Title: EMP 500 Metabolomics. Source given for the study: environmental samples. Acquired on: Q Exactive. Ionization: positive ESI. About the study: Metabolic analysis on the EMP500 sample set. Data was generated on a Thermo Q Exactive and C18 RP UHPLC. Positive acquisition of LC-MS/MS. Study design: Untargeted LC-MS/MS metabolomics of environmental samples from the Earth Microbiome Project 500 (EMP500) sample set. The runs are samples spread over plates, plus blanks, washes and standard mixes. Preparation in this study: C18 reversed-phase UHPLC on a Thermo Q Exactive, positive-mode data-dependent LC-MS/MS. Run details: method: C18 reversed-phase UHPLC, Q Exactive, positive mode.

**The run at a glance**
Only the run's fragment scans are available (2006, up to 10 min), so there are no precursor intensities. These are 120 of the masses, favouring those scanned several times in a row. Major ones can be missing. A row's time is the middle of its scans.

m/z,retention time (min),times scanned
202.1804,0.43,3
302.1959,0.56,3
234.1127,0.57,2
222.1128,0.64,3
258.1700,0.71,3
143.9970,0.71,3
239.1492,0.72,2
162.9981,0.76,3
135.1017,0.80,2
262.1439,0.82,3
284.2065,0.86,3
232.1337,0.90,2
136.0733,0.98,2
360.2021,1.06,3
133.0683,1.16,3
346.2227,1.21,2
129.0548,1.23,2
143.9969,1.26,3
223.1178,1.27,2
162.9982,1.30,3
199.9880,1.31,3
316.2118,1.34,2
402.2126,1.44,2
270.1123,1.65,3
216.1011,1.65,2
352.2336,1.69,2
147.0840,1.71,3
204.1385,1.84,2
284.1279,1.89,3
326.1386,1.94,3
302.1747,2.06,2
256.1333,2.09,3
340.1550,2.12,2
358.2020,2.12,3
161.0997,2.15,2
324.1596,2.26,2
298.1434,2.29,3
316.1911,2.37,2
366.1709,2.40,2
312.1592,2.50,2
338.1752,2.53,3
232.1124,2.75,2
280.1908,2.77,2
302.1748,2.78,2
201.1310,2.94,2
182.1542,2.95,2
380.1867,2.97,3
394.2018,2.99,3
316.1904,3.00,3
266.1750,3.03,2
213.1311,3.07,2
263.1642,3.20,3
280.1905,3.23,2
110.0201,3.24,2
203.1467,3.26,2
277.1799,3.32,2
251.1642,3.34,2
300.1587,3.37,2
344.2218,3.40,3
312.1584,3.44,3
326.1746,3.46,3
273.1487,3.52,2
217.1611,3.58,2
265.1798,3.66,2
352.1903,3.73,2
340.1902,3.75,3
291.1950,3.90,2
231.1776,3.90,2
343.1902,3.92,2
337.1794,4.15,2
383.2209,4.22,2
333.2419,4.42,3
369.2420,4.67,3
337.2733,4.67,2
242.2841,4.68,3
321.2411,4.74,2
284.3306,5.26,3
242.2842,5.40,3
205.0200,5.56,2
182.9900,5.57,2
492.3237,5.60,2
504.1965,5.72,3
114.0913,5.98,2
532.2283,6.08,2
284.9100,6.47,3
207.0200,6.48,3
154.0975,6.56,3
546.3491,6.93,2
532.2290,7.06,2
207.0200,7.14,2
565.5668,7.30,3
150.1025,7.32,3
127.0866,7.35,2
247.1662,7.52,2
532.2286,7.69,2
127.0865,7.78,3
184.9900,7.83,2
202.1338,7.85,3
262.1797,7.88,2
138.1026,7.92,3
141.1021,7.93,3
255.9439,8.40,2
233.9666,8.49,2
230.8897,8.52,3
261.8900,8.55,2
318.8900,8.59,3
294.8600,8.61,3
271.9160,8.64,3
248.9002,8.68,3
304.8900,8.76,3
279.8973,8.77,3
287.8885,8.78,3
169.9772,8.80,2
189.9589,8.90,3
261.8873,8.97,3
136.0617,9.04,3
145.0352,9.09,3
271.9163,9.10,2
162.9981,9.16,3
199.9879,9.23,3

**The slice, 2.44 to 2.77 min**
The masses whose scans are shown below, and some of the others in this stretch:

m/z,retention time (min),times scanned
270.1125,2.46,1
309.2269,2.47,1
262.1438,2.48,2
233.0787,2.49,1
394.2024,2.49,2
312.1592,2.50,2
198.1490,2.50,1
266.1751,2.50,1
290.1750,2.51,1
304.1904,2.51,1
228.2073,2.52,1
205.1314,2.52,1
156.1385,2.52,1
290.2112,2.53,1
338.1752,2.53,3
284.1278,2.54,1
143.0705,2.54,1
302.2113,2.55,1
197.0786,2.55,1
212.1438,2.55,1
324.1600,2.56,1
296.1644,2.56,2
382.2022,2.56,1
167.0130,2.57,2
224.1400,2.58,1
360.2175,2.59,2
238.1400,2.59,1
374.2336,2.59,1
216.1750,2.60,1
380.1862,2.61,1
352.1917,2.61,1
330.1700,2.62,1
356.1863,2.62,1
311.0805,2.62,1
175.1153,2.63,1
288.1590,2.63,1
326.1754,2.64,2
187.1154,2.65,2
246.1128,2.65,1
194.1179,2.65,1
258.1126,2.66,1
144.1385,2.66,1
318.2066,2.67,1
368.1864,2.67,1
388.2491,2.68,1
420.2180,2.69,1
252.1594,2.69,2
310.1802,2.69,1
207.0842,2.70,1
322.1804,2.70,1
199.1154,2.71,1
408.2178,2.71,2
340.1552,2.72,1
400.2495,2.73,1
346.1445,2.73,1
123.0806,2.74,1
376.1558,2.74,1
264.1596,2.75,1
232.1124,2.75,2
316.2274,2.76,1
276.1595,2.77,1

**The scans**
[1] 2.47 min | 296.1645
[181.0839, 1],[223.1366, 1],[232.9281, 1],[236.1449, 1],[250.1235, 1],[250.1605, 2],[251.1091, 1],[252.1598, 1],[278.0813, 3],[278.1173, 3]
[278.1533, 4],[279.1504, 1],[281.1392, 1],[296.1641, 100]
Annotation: C19H22NO2+; most likely C19H21NO2 as [M+H]+. No structure assigned.

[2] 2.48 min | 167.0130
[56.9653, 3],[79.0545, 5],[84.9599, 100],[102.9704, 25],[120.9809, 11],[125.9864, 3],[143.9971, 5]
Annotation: Reads as calcium adduct ion (CaC5H7N2O2+). (p = 0.89)

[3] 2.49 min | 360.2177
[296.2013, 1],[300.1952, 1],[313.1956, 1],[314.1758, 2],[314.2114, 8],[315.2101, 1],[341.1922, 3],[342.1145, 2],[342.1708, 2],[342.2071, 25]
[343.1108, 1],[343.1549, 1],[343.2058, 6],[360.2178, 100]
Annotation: The ion is C21H30NO4+. (p = 0.98).
Peaks:
  m/z 360.2178 C21H30NO4+ (precursor)
  m/z 342.2071 C21H28NO3+ loss of H2O
  m/z 314.2114 C20H28NO2+ loss of CH2O2
  m/z 314.1758 C19H24NO3+ loss of C2H6O

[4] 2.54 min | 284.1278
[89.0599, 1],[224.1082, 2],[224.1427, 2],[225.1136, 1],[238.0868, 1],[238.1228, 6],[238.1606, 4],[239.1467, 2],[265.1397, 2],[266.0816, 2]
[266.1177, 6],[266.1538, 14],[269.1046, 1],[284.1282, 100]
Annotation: Neutral losses: H2O to 266.1177, CH2O2 to 238.1228. Small ions: 89.0599 C4H9O2+.

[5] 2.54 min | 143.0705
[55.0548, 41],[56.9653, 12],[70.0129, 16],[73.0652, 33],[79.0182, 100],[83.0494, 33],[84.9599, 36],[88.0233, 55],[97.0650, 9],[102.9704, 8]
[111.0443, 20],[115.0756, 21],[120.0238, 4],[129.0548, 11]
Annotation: The ion is C7H11O3+. (p = 1.00).
Peaks:
  m/z 129.0548 C6H9O3+ loss of CH2
  m/z 115.0756 C6H11O2+ loss of CO
  m/z 111.0443 C6H7O2+ loss of CH4O
  m/z 97.0650 C6H9O+ loss of CH2O2
  m/z 83.0494 C5H7O+ loss of C2H4O2
  m/z 79.0182 C5H3O+
  m/z 73.0652 C4H9O+ loss of C3H2O2
  m/z 55.0548 C4H7+ loss of C3H4O3
Candidates for C7H12O4 [M+H-H2O]+, with the chance of each:
  Methyl hexanedioate, COC(=O)CCCCC(=O)O: 0.19
  pimelic acid, O=C(O)CCCCCC(=O)O: 0.03
  something else: 0.78

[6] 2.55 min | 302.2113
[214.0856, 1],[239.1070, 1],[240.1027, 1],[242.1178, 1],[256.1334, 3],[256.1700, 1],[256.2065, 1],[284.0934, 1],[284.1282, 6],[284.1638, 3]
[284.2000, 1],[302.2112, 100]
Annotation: Ion formula probably C19H28NO2+. This ion alone may not settle the call.

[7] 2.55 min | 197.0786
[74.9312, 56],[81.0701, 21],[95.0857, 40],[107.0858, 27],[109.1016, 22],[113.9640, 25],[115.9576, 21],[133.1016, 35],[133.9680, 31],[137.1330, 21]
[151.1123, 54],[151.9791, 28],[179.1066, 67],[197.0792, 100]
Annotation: Ion formula probably C8H14NaO4+. This ion alone may not settle the call.

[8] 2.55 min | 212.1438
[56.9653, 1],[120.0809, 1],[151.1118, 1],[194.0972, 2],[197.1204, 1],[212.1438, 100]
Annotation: C15H18N+; most likely C15H17N as [M+H]+. No structure assigned.

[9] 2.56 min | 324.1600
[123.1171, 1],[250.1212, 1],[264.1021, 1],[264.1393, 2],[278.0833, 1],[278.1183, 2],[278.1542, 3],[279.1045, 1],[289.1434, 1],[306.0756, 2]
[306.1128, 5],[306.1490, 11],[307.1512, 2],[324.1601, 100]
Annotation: The ion is C20H22NO3+. (p = 0.95).
Peaks:
  m/z 324.1601 C20H22NO3+ (precursor)
  m/z 306.1490 C20H20NO2+ loss of H2O
  m/z 278.1542 C19H20NO+ loss of CH2O2
  m/z 278.1183 C18H16NO2+ loss of C2H6O
  m/z 264.1393 C18H18NO+ loss of C2H4O2
  m/z 264.1021 C17H14NO2+ loss of C3H8O
  m/z 123.1171 C9H15+

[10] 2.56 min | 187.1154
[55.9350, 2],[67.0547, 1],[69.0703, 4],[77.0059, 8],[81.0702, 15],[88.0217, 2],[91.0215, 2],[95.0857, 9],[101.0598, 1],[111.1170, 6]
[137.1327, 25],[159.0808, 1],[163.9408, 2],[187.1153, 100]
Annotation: The ion is C10H19OS+. (p = 0.99).
Peaks:
  m/z 187.1153 C10H19OS+ (precursor)
  m/z 137.1327 C10H17+ loss of H2OS
  m/z 111.1170 C8H15+ loss of C2H4OS
  m/z 95.0857 C7H11+ loss of C3H8OS
  m/z 91.0215 C3H7OS+ loss of C7H12
  m/z 81.0702 C6H9+ loss of C4H10OS
  m/z 77.0059 C2H5OS+ loss of C8H14
  m/z 69.0703 C5H9+ loss of C5H10OS
  m/z 67.0547 C5H7+ loss of C5H12OS

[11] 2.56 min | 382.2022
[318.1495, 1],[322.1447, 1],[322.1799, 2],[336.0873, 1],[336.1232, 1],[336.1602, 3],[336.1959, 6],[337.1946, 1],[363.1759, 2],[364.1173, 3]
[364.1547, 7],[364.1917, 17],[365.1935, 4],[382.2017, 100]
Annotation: The ion is C23H28NO4+. (p = 0.90).
Peaks:
  m/z 382.2017 C23H28NO4+ (precursor)
  m/z 364.1917 C23H26NO3+ loss of H2O
  m/z 336.1959 C22H26NO2+ loss of CH2O2
  m/z 336.1602 C21H22NO3+ loss of C2H6O
  m/z 322.1799 C21H24NO2+ loss of C2H4O2
  m/z 322.1447 C20H20NO3+ loss of C3H8O
  m/z 318.1495 C21H20NO2+

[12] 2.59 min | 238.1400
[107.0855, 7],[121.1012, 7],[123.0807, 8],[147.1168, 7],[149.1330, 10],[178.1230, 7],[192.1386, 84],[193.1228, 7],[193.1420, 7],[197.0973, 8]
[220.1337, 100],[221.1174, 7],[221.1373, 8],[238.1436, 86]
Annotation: Unknown.

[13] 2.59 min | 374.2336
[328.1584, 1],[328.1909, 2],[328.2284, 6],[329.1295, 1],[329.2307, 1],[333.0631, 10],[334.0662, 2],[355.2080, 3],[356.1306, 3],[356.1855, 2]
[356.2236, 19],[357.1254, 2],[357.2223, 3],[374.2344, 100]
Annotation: Ion formula probably C22H32NO4+. (p = 0.71).
Peaks:
  m/z 374.2344 C22H32NO4+ (precursor)
  m/z 356.2236 C22H30NO3+ loss of H2O
  m/z 328.2284 C21H30NO2+ loss of CH2O2
  m/z 328.1909 C20H26NO3+ loss of C2H6O

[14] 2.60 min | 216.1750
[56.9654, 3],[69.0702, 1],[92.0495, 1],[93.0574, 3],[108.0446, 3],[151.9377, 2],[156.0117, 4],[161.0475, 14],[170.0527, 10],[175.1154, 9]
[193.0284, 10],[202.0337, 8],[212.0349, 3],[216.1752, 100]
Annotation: Ion formula probably C15H22N+.

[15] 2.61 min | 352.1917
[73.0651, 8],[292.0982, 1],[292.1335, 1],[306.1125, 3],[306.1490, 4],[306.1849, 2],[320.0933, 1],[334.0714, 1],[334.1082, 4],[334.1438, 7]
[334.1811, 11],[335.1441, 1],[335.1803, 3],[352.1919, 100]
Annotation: Ion formula probably C22H26NO3+. (p = 0.68).
Peaks:
  m/z 352.1919 C22H26NO3+ (precursor)
  m/z 334.1811 C22H24NO2+ loss of H2O
  m/z 306.1849 C21H24NO+ loss of CH2O2
  m/z 306.1490 C20H20NO2+ loss of C2H6O
  m/z 292.1335 C19H18NO2+ loss of C3H8O
  m/z 73.0651 C4H9O+

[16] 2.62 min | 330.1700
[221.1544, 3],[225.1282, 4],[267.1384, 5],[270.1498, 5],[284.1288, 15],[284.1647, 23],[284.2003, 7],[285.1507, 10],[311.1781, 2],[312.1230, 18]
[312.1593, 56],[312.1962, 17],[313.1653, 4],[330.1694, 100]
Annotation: C19H24NO4+; most likely C19H23NO4 as [M+H]+. No structure assigned. (p = 0.71).
Peaks:
  m/z 330.1694 C19H24NO4+ (precursor)
  m/z 312.1593 C19H22NO3+ loss of H2O
  m/z 284.1647 C18H22NO2+ loss of CH2O2
  m/z 284.1288 C17H18NO3+ loss of C2H6O
  m/z 270.1498 C17H20NO2+ loss of C2H4O2
  m/z 267.1384 C18H19O2+ loss of CH5NO2
  m/z 225.1282 C16H17O+ loss of C3H7NO3
  m/z 221.1544 C14H21O2+ loss of C5H3NO2
Candidates for C19H23NO4 [M+H]+, with the chance of each:
  Naloxol, C=CCN1CCC23c4c5ccc(O)c4OC2C(O)CCC3(O)C1C5: 0.13
  something else: 0.87

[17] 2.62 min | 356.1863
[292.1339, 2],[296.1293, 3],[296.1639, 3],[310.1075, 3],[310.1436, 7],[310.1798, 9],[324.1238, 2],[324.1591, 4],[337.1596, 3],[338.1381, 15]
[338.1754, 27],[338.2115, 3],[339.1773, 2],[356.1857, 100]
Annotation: The ion is C21H26NO4+. (p = 0.99).
Peaks:
  m/z 356.1857 C21H26NO4+ (precursor)
  m/z 338.1754 C21H24NO3+ loss of H2O
  m/z 324.1591 C20H22NO3+ loss of CH4O
  m/z 310.1798 C20H24NO2+ loss of CH2O2
  m/z 310.1436 C19H20NO3+ loss of C2H6O
  m/z 296.1639 C19H22NO2+ loss of C2H4O2
  m/z 296.1293 C18H18NO3+ loss of C3H8O
  m/z 292.1339 C19H18NO2+

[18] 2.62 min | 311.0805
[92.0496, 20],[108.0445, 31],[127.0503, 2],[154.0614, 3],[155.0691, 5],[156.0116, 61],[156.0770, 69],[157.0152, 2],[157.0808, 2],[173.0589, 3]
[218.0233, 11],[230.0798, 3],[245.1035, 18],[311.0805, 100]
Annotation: [M+H]+, C12H14N4O4S, COc1cc(NS(=O)(=O)c2ccc(N)cc2)nc(OC)n1, Sulfadimethoxine [level 2] Could also be Sulfadoxine (COc1ncnc(NS(=O)(=O)c2ccc(N)cc2)c1OC). Class: Benzenoids / Benzene and substituted derivatives.
Peaks:
  m/z 311.0805 C12H15N4O4S+ (precursor)
  m/z 245.1035 C12H13N4O2+ loss of H2O2S
  m/z 218.0233 C6H8N3O4S+ loss of C6H7N
  m/z 156.0770 C6H10N3O2+ loss of C6H5NO2S
  m/z 156.0116 C6H6NO2S+ loss of C6H9N3O2
  m/z 154.0614 C6H8N3O2+ loss of C6H7NO2S
  m/z 127.0503 C5H7N2O2+ loss of C7H8N2O2S
  m/z 108.0445 C6H6NO+
  m/z 92.0496 C6H6N+

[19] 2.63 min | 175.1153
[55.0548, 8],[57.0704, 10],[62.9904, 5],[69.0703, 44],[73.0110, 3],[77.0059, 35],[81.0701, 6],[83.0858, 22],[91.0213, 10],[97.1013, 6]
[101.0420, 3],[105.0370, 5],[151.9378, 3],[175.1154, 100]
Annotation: C9H19OS+; most likely C9H18OS as [M+H]+. No structure assigned. (p = 0.78).
Peaks:
  m/z 175.1154 C9H19OS+ (precursor)
  m/z 105.0370 C4H9OS+ loss of C5H10
  m/z 101.0420 C5H9S+ loss of C4H10O
  m/z 97.1013 C7H13+ loss of C2H6OS
  m/z 91.0213 C3H7OS+ loss of C6H12
  m/z 83.0858 C6H11+ loss of C3H8OS
  m/z 81.0701 C6H9+
  m/z 77.0059 C2H5OS+ loss of C7H14
  m/z 73.0110 C3H5S+ loss of C6H14O
  m/z 69.0703 C5H9+ loss of C4H10OS
  m/z 62.9904 CH3OS+ loss of C8H16
  m/z 57.0704 C4H9+ loss of C5H10OS
  m/z 55.0548 C4H7+ loss of C5H12OS

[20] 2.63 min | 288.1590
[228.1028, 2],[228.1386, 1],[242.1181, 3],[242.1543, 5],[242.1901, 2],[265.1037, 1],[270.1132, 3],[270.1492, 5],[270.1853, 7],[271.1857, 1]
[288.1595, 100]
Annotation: The ion is C17H22NO3+. (p = 0.95).
Peaks:
  m/z 288.1595 C17H22NO3+ (precursor)
  m/z 270.1492 C17H20NO2+ loss of H2O
  m/z 242.1543 C16H20NO+ loss of CH2O2
  m/z 242.1181 C15H16NO2+ loss of C2H6O
  m/z 228.1386 C15H18NO+ loss of C2H4O2
  m/z 228.1028 C14H14NO2+ loss of C3H8O

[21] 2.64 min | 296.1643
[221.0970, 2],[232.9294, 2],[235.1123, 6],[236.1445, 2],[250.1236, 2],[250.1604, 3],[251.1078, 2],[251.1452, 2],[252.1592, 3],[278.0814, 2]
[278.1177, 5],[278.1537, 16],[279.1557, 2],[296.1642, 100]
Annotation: C19H22NO2+; most likely C19H21NO2 as [M+H]+. No structure assigned. (p = 0.90).
Peaks:
  m/z 296.1642 C19H22NO2+ (precursor)
  m/z 278.1537 C19H20NO+ loss of H2O
  m/z 251.1078 C17H15O2+ loss of C2H7N
  m/z 250.1604 C18H20N+ loss of CH2O2
  m/z 250.1236 C17H16NO+ loss of C2H6O
  m/z 236.1445 C17H18N+ loss of C2H4O2
  m/z 235.1123 C17H15O+ loss of C2H7NO
  m/z 221.0970 C16H13O+ loss of C3H9NO
Candidates for C19H21NO2 [M+H]+, with the chance of each:
  Cc1cccc2c1Oc1ccccc1C1(O)CCN(C)CC21: 0.48
  Cc1ccc2c3c1OC1C(O)C=CC4C5N(C)CC5(C2)CC341: 0.04
  O=C1C=C2CC(c3ccccc3)C3CC2(O1)C1CCCCN31: 0.03
  something else: 0.45

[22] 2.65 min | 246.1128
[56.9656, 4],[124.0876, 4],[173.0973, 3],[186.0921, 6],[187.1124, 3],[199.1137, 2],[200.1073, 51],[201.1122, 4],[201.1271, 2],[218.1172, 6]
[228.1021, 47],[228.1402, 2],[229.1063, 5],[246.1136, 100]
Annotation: The ion is C14H16NO3+. (p = 1.00).
Peaks:
  m/z 246.1136 C14H16NO3+ (precursor)
  m/z 228.1021 C14H14NO2+ loss of H2O
  m/z 218.1172 C13H16NO2+ loss of CO
  m/z 200.1073 C13H14NO+ loss of CH2O2
  m/z 187.1124 C13H15O+ loss of CHNO2
  m/z 186.0921 C12H12NO+ loss of C2H4O2
  m/z 173.0973 C12H13O+ loss of C2H3NO2

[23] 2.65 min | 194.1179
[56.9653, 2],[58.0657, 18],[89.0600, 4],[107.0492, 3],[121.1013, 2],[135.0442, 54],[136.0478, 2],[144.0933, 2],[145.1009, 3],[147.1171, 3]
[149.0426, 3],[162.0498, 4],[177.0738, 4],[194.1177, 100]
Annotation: The ion is C11H16NO2+. (p = 1.00).
Peaks:
  m/z 194.1177 C11H16NO2+ (precursor)
  m/z 135.0442 C8H7O2+ loss of C3H9N
  m/z 121.1013 C9H13+ loss of C2H3NO2
  m/z 107.0492 C7H7O+ loss of C4H9NO
  m/z 58.0657 C3H8N+ loss of C8H8O2

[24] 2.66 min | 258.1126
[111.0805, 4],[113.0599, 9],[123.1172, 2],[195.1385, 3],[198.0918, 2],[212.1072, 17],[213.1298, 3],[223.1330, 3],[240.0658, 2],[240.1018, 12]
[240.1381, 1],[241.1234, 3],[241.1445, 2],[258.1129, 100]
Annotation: The ion is C15H16NO3+. (p = 0.98).
Peaks:
  m/z 258.1129 C15H16NO3+ (precursor)
  m/z 240.1018 C15H14NO2+ loss of H2O
  m/z 212.1072 C14H14NO+ loss of CH2O2
  m/z 198.0918 C13H12NO+ loss of C2H4O2
  m/z 113.0599 C6H9O2+ loss of C9H7NO
  m/z 111.0805 C7H11O+ loss of C8H5NO2

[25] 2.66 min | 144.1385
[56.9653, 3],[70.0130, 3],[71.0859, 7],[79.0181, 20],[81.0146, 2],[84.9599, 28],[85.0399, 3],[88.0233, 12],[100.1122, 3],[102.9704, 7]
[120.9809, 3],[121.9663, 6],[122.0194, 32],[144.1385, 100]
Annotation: Ion formula probably C8H18NO+.

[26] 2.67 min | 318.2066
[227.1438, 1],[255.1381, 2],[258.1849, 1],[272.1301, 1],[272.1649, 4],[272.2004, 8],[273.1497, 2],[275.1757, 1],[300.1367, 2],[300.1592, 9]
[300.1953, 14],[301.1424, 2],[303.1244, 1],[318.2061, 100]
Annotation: The ion is C19H28NO3+. (p = 0.97).
Peaks:
  m/z 318.2061 C19H28NO3+ (precursor)
  m/z 300.1953 C19H26NO2+ loss of H2O
  m/z 273.1497 C17H21O3+ loss of C2H7N
  m/z 272.2004 C18H26NO+ loss of CH2O2
  m/z 272.1649 C17H22NO2+ loss of C2H6O
  m/z 258.1849 C17H24NO+ loss of C2H4O2
  m/z 255.1381 C17H19O2+
  m/z 227.1438 C16H19O+ loss of C3H9NO2

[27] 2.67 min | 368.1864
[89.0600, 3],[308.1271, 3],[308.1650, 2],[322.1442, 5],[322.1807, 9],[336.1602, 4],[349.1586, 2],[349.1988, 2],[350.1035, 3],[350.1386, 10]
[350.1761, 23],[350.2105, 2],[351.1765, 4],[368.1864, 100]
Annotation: The ion is C22H26NO4+. (p = 0.94).
Peaks:
  m/z 368.1864 C22H26NO4+ (precursor)
  m/z 350.1761 C22H24NO3+ loss of H2O
  m/z 336.1602 C21H22NO3+ loss of CH4O
  m/z 322.1807 C21H24NO2+ loss of CH2O2
  m/z 322.1442 C20H20NO3+ loss of C2H6O
  m/z 308.1650 C20H22NO2+ loss of C2H4O2
  m/z 308.1271 C19H18NO3+ loss of C3H8O

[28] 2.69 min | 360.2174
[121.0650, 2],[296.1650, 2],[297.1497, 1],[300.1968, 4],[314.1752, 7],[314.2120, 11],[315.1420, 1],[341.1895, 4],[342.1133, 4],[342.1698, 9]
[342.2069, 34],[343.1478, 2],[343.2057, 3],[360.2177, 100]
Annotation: The ion is C21H30NO4+. (p = 0.98).
Peaks:
  m/z 360.2177 C21H30NO4+ (precursor)
  m/z 342.2069 C21H28NO3+ loss of H2O
  m/z 314.2120 C20H28NO2+ loss of CH2O2
  m/z 314.1752 C19H24NO3+ loss of C2H6O
  m/z 300.1968 C19H26NO2+ loss of C2H4O2
  m/z 296.1650 C19H22NO2+
  m/z 121.0650 C8H9O+

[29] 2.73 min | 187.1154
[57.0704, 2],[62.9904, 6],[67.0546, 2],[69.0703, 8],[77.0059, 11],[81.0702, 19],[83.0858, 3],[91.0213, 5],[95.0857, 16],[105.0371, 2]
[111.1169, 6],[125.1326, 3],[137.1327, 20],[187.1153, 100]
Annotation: The ion is C10H19OS+. (p = 0.99).
Peaks:
  m/z 187.1153 C10H19OS+ (precursor)
  m/z 137.1327 C10H17+ loss of H2OS
  m/z 125.1326 C9H17+ loss of CH2OS
  m/z 111.1169 C8H15+ loss of C2H4OS
  m/z 105.0371 C4H9OS+ loss of C6H10
  m/z 95.0857 C7H11+ loss of C3H8OS
  m/z 91.0213 C3H7OS+ loss of C7H12
  m/z 83.0858 C6H11+ loss of C4H8OS
  m/z 81.0702 C6H9+ loss of C4H10OS
  m/z 77.0059 C2H5OS+ loss of C8H14
  m/z 69.0703 C5H9+ loss of C5H10OS
  m/z 67.0546 C5H7+ loss of C5H12OS
  m/z 62.9904 CH3OS+ loss of C9H16
  m/z 57.0704 C4H9+ loss of C6H10OS

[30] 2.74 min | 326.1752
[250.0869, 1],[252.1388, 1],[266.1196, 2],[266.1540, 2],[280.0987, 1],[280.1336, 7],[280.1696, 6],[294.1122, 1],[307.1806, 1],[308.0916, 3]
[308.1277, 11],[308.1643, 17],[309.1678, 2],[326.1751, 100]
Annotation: The ion is C20H24NO3+. (p = 0.96).
Peaks:
  m/z 326.1751 C20H24NO3+ (precursor)
  m/z 308.1643 C20H22NO2+ loss of H2O
  m/z 280.1696 C19H22NO+ loss of CH2O2
  m/z 280.1336 C18H18NO2+ loss of C2H6O
  m/z 266.1540 C18H20NO+ loss of C2H4O2
  m/z 252.1388 C17H18NO+ loss of C3H6O2

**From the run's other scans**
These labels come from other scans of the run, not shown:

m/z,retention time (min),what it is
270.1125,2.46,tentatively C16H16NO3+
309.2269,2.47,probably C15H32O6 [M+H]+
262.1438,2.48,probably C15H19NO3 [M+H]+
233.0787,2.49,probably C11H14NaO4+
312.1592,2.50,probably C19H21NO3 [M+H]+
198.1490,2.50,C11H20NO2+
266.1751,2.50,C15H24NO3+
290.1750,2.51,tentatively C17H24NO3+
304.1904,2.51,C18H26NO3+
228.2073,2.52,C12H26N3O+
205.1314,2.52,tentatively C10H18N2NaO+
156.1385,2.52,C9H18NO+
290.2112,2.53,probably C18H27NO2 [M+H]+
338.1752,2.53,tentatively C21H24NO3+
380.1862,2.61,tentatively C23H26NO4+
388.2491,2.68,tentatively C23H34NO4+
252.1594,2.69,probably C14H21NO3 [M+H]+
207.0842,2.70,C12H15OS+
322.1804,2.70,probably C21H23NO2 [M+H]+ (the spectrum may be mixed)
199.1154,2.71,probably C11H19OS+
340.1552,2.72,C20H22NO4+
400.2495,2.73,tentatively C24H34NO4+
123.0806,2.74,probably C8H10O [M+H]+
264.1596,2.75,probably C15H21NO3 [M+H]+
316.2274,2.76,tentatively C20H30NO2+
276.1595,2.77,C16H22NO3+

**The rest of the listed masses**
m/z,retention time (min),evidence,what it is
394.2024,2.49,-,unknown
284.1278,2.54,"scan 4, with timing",probably [M+Na]+ of the molecule that gives 262.1438 (C15H19NO3)
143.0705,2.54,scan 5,C7H11O3+
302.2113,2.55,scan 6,tentatively C19H28NO2+
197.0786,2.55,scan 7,tentatively C8H14NaO4+
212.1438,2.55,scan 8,probably C15H17N [M+H]+
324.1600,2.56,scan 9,C20H22NO3+
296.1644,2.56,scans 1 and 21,probably C19H21NO2 [M+H]+
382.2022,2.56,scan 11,C23H28NO4+
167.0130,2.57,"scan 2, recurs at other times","probably a calcium adduct ion (perhaps background, or a peak's tail)"
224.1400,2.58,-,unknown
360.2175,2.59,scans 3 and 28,C21H30NO4+
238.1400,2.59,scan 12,unknown
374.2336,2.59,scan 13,tentatively C22H32NO4+
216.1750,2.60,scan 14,tentatively C15H22N+
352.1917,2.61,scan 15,tentatively C22H26NO3+
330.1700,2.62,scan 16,probably C19H23NO4 [M+H]+
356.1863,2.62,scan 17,C21H26NO4+
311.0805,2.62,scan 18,"putatively Sulfadimethoxine or an isomer, C12H14N4O4S [M+H]+, often an added standard"
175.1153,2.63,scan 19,probably C9H18OS [M+H]+
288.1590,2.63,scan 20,C17H22NO3+
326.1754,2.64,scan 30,C20H24NO3+
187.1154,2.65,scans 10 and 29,C10H19OS+
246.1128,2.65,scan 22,C14H16NO3+
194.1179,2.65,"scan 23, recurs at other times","C11H16NO2+ (perhaps background, or a peak's tail)"
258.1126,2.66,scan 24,C15H16NO3+
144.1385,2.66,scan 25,tentatively C8H18NO+
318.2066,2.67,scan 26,C19H28NO3+
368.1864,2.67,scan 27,C22H26NO4+
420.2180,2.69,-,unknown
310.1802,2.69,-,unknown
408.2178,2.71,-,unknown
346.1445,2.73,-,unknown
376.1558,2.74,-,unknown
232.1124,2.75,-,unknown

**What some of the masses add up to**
- At 2.48 min, 2 masses probably come from one molecule, C15H19NO3: 262.1438 [M+H]+ and 284.1278 [M+Na]+.